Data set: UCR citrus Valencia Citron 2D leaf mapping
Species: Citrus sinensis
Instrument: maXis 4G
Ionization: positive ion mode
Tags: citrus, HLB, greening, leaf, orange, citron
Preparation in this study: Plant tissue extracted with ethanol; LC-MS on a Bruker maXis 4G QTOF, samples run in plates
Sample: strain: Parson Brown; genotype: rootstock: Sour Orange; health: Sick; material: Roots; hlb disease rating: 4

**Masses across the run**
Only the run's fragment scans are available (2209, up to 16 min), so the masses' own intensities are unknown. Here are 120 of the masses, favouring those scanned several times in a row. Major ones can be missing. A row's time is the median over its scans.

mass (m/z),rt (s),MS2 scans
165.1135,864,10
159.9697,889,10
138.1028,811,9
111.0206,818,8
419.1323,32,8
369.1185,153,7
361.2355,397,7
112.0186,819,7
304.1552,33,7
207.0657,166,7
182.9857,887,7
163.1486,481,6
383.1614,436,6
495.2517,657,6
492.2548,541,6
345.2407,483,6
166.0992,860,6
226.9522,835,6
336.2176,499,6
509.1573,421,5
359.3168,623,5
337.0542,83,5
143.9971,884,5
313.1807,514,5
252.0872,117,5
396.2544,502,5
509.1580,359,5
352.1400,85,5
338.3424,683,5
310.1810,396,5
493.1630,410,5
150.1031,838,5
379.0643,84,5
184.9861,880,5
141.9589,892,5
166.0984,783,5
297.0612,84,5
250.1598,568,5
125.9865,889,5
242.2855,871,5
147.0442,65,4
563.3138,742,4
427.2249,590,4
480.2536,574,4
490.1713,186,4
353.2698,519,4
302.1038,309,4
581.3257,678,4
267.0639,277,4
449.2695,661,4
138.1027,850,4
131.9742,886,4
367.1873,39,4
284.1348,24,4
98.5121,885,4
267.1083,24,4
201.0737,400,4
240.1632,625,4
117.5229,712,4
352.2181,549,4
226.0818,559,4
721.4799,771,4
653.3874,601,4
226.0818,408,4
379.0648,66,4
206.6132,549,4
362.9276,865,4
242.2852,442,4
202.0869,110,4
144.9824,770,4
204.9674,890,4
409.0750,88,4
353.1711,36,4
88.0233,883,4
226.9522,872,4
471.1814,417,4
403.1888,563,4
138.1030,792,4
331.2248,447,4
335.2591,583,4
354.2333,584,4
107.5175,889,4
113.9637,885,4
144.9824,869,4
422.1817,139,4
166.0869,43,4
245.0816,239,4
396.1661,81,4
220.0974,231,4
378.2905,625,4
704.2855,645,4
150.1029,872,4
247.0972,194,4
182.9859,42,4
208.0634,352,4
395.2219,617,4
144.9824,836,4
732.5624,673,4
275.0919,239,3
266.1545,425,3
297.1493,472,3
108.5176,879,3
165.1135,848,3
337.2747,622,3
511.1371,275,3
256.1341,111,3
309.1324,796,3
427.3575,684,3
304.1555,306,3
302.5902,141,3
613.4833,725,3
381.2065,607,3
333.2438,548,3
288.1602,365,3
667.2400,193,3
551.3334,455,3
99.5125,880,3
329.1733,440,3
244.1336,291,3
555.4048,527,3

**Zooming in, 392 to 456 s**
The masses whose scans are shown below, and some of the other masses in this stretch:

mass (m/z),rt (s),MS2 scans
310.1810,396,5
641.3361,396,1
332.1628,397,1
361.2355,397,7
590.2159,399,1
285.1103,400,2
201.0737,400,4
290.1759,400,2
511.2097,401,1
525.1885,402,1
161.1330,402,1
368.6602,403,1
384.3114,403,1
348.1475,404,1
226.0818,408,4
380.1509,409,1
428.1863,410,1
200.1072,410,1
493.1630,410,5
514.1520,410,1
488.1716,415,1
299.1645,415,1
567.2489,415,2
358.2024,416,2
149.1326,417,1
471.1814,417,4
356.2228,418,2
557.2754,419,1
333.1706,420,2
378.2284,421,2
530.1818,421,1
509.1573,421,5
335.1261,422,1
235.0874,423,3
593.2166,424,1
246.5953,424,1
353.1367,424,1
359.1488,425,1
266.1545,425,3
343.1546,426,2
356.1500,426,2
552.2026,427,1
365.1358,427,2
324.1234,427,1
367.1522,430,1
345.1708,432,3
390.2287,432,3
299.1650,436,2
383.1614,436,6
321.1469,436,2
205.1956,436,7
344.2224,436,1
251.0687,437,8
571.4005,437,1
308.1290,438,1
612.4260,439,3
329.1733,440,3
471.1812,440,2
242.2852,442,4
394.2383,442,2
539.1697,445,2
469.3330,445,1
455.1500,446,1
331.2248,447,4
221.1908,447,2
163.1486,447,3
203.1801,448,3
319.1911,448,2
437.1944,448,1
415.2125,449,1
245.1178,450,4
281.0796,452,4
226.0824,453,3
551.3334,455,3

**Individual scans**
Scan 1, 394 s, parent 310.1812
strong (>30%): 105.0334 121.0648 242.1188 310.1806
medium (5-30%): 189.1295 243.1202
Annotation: The ion is C20H24NO2+. Likely class: Benzene and substituted derivatives.
Peaks: 105.0334: C7H5O+; 121.0648: C8H9O+; 242.1188: C15H16NO2+ loss of C5H8; 310.1806: precursor

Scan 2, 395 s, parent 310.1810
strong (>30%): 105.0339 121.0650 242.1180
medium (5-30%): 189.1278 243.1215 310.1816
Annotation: The ion is C20H24NO2+.
Peaks: 105.0339: C7H5O+; 121.0650: C8H9O+; 189.1278: C13H17O+; 242.1180: C15H16NO2+ loss of C5H8; 310.1816: precursor

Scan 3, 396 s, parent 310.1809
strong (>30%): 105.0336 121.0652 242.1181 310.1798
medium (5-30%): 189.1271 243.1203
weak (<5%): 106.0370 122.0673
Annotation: The ion is C20H24NO2+. Likely class: Benzene and substituted derivatives.
Peaks: 105.0336: C7H5O+; 121.0652: C8H9O+; 189.1271: C13H17O+; 242.1181: C15H16NO2+ loss of C5H8; 310.1798: precursor

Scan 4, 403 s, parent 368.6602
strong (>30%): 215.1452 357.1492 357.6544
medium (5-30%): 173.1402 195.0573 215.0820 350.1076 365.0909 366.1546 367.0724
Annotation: Unassigned.

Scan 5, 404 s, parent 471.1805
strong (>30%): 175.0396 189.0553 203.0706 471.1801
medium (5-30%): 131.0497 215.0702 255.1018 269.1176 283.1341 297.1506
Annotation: Likely formula C29H26O6 ([M+H]+, ion C29H27O6+). Likely class: Coumarins and derivatives.
Peaks: 131.0497: C9H7O+; 175.0396: C10H7O3+; 189.0553: C11H9O3+; 203.0706: C12H11O3+; 215.0702: C13H11O3+; 255.1018: C16H15O3+; 269.1176: C17H17O3+; 283.1341: C18H19O3+; 471.1801: precursor

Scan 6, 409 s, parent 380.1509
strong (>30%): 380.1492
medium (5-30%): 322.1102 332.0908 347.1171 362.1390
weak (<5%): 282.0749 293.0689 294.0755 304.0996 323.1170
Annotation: Best ion formula, uncertain: C22H22NO5+.

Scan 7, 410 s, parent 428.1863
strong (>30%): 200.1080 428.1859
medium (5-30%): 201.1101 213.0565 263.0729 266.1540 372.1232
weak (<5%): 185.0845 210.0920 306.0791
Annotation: Best ion formula, uncertain: C27H26NO4+.
Peaks: 200.1080: C13H14NO+; 210.0920: C14H12NO+; 266.1540: C18H20NO+; 372.1232: C23H18NO4+ loss of C4H8; 428.1859: precursor

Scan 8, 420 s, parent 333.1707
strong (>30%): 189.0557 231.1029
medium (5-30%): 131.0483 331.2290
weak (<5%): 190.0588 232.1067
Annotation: The ion is C19H25O5+. This ion alone may not settle the call.
Peaks: 189.0557: C11H9O3+; 231.1029: C14H15O3+

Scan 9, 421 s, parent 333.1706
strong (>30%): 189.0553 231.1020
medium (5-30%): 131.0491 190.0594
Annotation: The ion is C19H25O5+. This ion alone may not settle the call.
Peaks: 131.0491: C9H7O+; 189.0553: C11H9O3+; 231.1020: C14H15O3+

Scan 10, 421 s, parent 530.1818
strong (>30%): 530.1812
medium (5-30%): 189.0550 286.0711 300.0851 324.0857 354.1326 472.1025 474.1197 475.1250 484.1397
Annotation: Best ion formula, uncertain: C30H28NO8+.

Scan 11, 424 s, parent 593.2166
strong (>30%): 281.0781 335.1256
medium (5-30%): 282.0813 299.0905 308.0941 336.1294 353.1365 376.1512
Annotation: Likely formula C34H34O8 ([M+Na]+, ion C34H34NaO8+). Likely class: Coumarins and derivatives.
Peaks: 281.0781: C15H14NaO4+; 299.0905: C15H16NaO5+; 335.1256: C19H20NaO4+; 353.1365: C19H22NaO5+

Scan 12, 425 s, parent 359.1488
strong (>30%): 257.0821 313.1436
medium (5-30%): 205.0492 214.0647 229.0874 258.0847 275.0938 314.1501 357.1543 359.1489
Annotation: Best ion formula, uncertain: C20H23O6+.
Peaks: 205.0492: C11H9O4+; 257.0821: C15H13O4+; 313.1436: C19H21O4+ loss of CH2O2; 359.1489: precursor

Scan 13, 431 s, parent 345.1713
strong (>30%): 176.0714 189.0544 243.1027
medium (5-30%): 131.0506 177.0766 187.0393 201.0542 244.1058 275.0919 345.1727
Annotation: Likely formula C20H24O5 ([M+H]+, ion C20H25O5+). Likely class: Coumarins and derivatives.
Ranked candidates for C20H24O5 [M+H]+: 7% C=C(C)C(COC(=O)CC(C)C)c1c(OC)ccc2ccc(=O)oc12; 5% COc1ccc2ccc(=O)oc2c1CC=C(C)COC(=O)CC(C)C; 88% something else
Peaks: 187.0393: C11H7O3+; 189.0544: C11H9O3+; 201.0542: C12H9O3+; 243.1027: C15H15O3+; 275.0919: C15H15O5+ loss of C5H10; 345.1727: precursor

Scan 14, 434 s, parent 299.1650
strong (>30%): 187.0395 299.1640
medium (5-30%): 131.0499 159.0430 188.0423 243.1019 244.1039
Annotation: Likely formula C19H22O3 ([M+H]+, ion C19H23O3+).
Ranked candidates for C19H22O3 [M+H]+: 15% 7-hydroxy-6,8-bis(3-methylbut-2-enyl)chromen-2-one, CC(C)=CCc1cc2ccc(=O)oc2c(CC=C(C)C)c1O; 85% something else
Peaks: 131.0499: C9H7O+; 187.0395: C11H7O3+; 243.1019: C15H15O3+ loss of C4H8; 299.1640: precursor

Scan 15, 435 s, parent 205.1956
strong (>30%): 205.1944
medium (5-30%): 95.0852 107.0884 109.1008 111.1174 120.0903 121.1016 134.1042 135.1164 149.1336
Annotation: The ion is C15H25+.
Peaks: 95.0852: C7H11+; 109.1008: C8H13+ loss of C7H12; 111.1174: C8H15+ loss of C7H10; 121.1016: C9H13+ loss of C6H12; 135.1164: C10H15+ loss of C5H10; 149.1336: C11H17+ loss of C4H8; 205.1944: precursor

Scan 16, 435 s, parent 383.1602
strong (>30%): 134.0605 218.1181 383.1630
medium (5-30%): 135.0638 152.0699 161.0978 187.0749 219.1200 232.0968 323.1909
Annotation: Likely formula C21H22N2O5 ([M+H]+, ion C21H23N2O5+).
Peaks: 134.0605: C8H8NO+; 152.0699: C8H10NO2+; 187.0749: C12H11O2+; 218.1181: C13H16NO2+; 232.0968: C13H14NO3+; 383.1630: precursor

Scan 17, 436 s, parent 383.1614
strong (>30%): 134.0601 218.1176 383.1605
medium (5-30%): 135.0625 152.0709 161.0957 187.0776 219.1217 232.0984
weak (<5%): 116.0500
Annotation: Likely formula C21H22N2O5 ([M+H]+, ion C21H23N2O5+).
Peaks: 116.0500: C8H6N+; 134.0601: C8H8NO+; 152.0709: C8H10NO2+; 161.0957: C11H13O+; 218.1176: C13H16NO2+; 383.1605: precursor

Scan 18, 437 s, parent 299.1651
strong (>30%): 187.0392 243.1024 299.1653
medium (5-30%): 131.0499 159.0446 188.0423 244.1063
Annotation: The ion is C19H23O3+.
Peaks: 131.0499: C9H7O+; 159.0446: C10H7O2+; 187.0392: C11H7O3+; 243.1024: C15H15O3+ loss of C4H8; 299.1653: precursor

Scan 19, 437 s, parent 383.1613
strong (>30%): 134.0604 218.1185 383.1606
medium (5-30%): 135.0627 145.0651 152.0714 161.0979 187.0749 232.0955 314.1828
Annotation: Likely formula C21H22N2O5 ([M+H]+, ion C21H23N2O5+).
Peaks: 134.0604: C8H8NO+; 145.0651: C10H9O+; 152.0714: C8H10NO2+; 187.0749: C12H11O2+; 218.1185: C13H16NO2+; 383.1606: precursor

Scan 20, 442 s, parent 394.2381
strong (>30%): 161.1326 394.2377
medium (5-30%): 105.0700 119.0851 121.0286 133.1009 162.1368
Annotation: Best ion formula, uncertain: C25H32NO3+.
Peaks: 105.0700: C8H9+; 119.0851: C9H11+; 121.0286: C7H5O2+; 133.1009: C10H13+; 161.1326: C12H17+; 394.2377: precursor

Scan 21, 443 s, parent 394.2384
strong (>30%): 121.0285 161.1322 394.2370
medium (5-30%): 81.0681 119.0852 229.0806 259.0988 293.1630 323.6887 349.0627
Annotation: Best ion formula, uncertain: C25H32NO3+.
Peaks: 119.0852: C9H11+; 121.0285: C7H5O2+; 161.1322: C12H17+; 394.2370: precursor

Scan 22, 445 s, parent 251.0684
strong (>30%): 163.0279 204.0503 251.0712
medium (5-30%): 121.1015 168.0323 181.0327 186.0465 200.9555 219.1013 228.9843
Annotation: Unassigned.

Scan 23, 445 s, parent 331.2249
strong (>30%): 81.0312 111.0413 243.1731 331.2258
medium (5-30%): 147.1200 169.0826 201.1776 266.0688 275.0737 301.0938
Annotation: Best ion formula, uncertain: C19H32NaO3+.
Peaks: 81.0312: C3H6NaO+; 111.0413: C4H8NaO2+; 243.1731: C15H24NaO+ loss of C4H8O2; 331.2258: precursor

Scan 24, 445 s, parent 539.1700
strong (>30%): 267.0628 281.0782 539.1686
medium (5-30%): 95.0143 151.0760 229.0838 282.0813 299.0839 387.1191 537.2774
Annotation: The ion is C30H28NaO8+. A better scan would help confirm this.
Peaks: 151.0760: C9H11O2+; 229.0838: C12H14NaO3+; 267.0628: C14H12NaO4+; 281.0782: C15H14NaO4+; 539.1686: precursor

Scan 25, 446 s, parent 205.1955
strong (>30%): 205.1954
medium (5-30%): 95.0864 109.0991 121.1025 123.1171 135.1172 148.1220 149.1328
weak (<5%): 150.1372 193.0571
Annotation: The ion is C15H25+.
Peaks: 95.0864: C7H11+; 123.1171: C9H15+ loss of C6H10; 135.1172: C10H15+ loss of C5H10; 149.1328: C11H17+ loss of C4H8; 205.1954: precursor

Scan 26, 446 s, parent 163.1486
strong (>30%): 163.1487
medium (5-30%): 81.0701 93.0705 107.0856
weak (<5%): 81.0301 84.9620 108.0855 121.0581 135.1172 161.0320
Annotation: The ion is C12H19+. A better scan would help confirm this.
Peaks: 81.0701: C6H9+ loss of C6H10; 93.0705: C7H9+ loss of C5H10; 107.0856: C8H11+ loss of C4H8; 135.1172: C10H15+ loss of C2H4; 163.1487: precursor

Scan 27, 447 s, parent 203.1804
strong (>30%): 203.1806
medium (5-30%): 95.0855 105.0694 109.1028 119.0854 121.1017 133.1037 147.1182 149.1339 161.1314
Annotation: The ion is C15H23+. A better scan would help confirm this.

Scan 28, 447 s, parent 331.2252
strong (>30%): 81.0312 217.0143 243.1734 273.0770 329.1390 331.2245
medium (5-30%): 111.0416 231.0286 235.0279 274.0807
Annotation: Best ion formula, uncertain: C19H32NaO3+. A better scan would help confirm this. Much of the strong signal is not assigned to this ion.

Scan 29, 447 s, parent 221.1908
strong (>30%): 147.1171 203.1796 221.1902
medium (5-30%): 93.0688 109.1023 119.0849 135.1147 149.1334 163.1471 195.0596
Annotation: The ion is C15H25O+. Likely class: Prenol lipids.
Ranked candidates for C15H24O [M+H]+: 5% b-Caryophyllene oxide, C=C1CCC2OC2(C)CCC2C1CC2(C)C; 4% .alpha.-Cedr-8(15)ene-9-ol, C=C1C(O)CC23CC1C(C)(C)C2CCC3C; 4% Nootkatol, C=C(C)C1CCC2=CC(O)CC(C)C2(C)C1; 87% something else
Peaks: 109.1023: C8H13+; 119.0849: C9H11+; 147.1171: C11H15+ loss of C4H10O; 149.1334: C11H17+ loss of C4H8O; 203.1796: C15H23+ loss of H2O; 221.1902: precursor

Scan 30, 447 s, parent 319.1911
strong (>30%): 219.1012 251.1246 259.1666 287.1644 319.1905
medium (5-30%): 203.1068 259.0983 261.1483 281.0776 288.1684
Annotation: Likely formula C19H26O4 ([M+H]+, ion C19H27O4+).

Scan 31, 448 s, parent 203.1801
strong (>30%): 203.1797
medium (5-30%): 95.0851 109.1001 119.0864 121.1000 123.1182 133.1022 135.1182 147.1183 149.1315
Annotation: The ion is C15H23+. A better scan would help confirm this.

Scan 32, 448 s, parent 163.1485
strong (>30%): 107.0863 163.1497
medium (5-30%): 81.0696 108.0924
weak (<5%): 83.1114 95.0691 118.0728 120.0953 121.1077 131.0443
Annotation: The ion is C12H19+. A better scan would help confirm this.
Peaks: 81.0696: C6H9+ loss of C6H10; 107.0863: C8H11+ loss of C4H8; 163.1497: precursor

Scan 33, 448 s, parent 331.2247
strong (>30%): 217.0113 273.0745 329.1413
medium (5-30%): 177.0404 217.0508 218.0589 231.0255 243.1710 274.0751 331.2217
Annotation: Best ion formula, uncertain: C19H32NaO3+. A better scan would help confirm this. Much of the strong signal is not assigned to this ion.

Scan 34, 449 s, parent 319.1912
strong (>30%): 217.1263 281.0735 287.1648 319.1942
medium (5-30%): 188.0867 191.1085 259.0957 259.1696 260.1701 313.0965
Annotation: Mass differences fit CH4O to 287.1648, C2H4O2 to 259.1696.

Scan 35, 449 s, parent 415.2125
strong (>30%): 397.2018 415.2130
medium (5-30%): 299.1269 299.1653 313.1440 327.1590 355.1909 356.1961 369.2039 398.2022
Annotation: Likely formula C24H30O6 ([M+H]+, ion C24H31O6+).
Peaks: 299.1653: C19H23O3+; 313.1440: C19H21O4+; 327.1590: C20H23O4+ loss of C4H8O2; 355.1909: C22H27O4+ loss of C2H4O2; 397.2018: C24H29O5+ loss of H2O; 415.2130: precursor

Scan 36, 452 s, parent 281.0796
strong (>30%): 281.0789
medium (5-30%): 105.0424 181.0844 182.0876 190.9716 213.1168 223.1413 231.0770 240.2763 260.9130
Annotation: The ion is C15H14NaO4+. This ion alone may not settle the call.

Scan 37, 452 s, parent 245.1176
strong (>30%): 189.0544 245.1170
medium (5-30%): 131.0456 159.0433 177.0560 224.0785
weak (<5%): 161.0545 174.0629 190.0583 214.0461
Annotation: Tentatively Osthole, COc1ccc2ccc(=O)oc2c1CC=C(C)C (C15H16O3, [M+H]+). Likely class: Coumarins and derivatives.
Ranked candidates for C15H16O3 [M+H]+: 57% Osthole, COc1ccc2ccc(=O)oc2c1CC=C(C)C; 4% 7-methoxy-8-(3-methylbut-3-enyl)chromen-2-one, C=C(C)CCc1c(OC)ccc2ccc(=O)oc12; 4% 7-methoxy-8-pent-2-enylchromen-2-one, CCC=CCc1c(OC)ccc2ccc(=O)oc12; 35% something else
Peaks: 189.0544: C11H9O3+ loss of C4H8; 245.1170: precursor

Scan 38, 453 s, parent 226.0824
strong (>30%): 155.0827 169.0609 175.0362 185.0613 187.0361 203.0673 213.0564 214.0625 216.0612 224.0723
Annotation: Fragments with one fitting formula: 169.0609 C7H9N2O3+.

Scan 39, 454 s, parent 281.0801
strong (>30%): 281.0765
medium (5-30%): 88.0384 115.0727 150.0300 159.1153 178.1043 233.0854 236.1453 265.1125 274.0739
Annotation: Fragments with one fitting formula: 150.0300 C6H4N3O2+.

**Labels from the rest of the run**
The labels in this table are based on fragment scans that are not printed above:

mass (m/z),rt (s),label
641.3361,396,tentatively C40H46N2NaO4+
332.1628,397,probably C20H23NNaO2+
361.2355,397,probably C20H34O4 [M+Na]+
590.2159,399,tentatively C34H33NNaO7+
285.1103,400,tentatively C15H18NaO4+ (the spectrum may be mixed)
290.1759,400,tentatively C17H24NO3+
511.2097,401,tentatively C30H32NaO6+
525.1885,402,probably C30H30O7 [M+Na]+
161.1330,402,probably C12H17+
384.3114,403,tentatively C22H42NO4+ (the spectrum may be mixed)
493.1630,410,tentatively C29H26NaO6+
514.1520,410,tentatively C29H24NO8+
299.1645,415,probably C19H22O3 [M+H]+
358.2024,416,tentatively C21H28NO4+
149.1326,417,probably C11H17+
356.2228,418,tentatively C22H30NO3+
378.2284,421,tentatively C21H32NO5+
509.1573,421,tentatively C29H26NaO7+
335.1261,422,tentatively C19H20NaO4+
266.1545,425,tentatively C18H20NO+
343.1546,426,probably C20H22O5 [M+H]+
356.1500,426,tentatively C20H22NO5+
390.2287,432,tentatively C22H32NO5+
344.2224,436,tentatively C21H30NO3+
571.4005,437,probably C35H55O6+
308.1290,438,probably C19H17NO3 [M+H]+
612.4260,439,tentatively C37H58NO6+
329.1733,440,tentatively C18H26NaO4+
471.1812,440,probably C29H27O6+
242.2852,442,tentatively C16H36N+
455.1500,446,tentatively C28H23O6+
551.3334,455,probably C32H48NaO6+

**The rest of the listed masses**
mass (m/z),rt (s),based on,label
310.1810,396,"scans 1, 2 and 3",C20H24NO2+
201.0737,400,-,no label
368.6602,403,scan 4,no label
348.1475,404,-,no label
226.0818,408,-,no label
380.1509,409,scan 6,tentatively C22H22NO5+
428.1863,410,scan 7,tentatively C27H26NO4+
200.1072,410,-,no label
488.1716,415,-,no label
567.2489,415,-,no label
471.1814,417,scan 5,probably C29H26O6 [M+H]+
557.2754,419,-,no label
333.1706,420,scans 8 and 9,probably C19H25O5+
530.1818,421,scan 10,tentatively C30H28NO8+
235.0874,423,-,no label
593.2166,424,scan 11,probably C34H34O8 [M+Na]+
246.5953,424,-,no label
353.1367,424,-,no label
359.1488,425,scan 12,tentatively C20H23O6+
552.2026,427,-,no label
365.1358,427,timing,probably [M+Na]+ of the molecule that gives 343.1546 (C20H22O5)
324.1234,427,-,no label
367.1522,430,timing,probably [M+Na]+ of the molecule that gives 345.1708 (C20H24O5)
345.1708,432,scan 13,probably C20H24O5 [M+H]+
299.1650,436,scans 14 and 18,probably C19H22O3 [M+H]+
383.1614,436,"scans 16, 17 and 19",probably C21H22N2O5 [M+H]+
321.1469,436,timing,probably [M+Na]+ of the molecule that gives 299.1650 (C19H22O3)
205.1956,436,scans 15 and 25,C15H25+
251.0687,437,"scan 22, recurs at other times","no label (perhaps background, or a peak's tail)"
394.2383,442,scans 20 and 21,tentatively C25H32NO3+
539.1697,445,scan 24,probably C30H28NaO8+
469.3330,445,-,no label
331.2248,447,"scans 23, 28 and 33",tentatively C19H32NaO3+
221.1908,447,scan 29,C15H25O+
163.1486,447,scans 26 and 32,probably C12H19+
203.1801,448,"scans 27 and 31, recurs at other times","probably C15H23+ (perhaps background, or a peak's tail)"
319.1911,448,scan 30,probably C19H26O4 [M+H]+
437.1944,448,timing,probably [M+Na]+ of the molecule that gives 415.2125 (C24H30O6)
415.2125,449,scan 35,probably C24H30O6 [M+H]+
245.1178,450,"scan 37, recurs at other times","tentatively Osthole, C15H16O3 [M+H]+ (perhaps background, or a peak's tail)"
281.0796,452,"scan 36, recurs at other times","probably C15H14NaO4+ (perhaps background, or a peak's tail)"
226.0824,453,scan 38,no label

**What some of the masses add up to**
- At 426 s, 2 masses probably come from one molecule, C20H22O5: 343.1546 [M+H]+ and 365.1358 [M+Na]+.
- At 432 s, 2 masses probably come from one molecule, C20H24O5: 345.1708 [M+H]+ and 367.1522 [M+Na]+.
- At 436 s, 2 masses probably come from one molecule, C19H22O3: 299.1650 [M+H]+ and 321.1469 [M+Na]+.
- At 449 s, 2 masses probably come from one molecule, C24H30O6: 415.2125 [M+H]+ and 437.1944 [M+Na]+.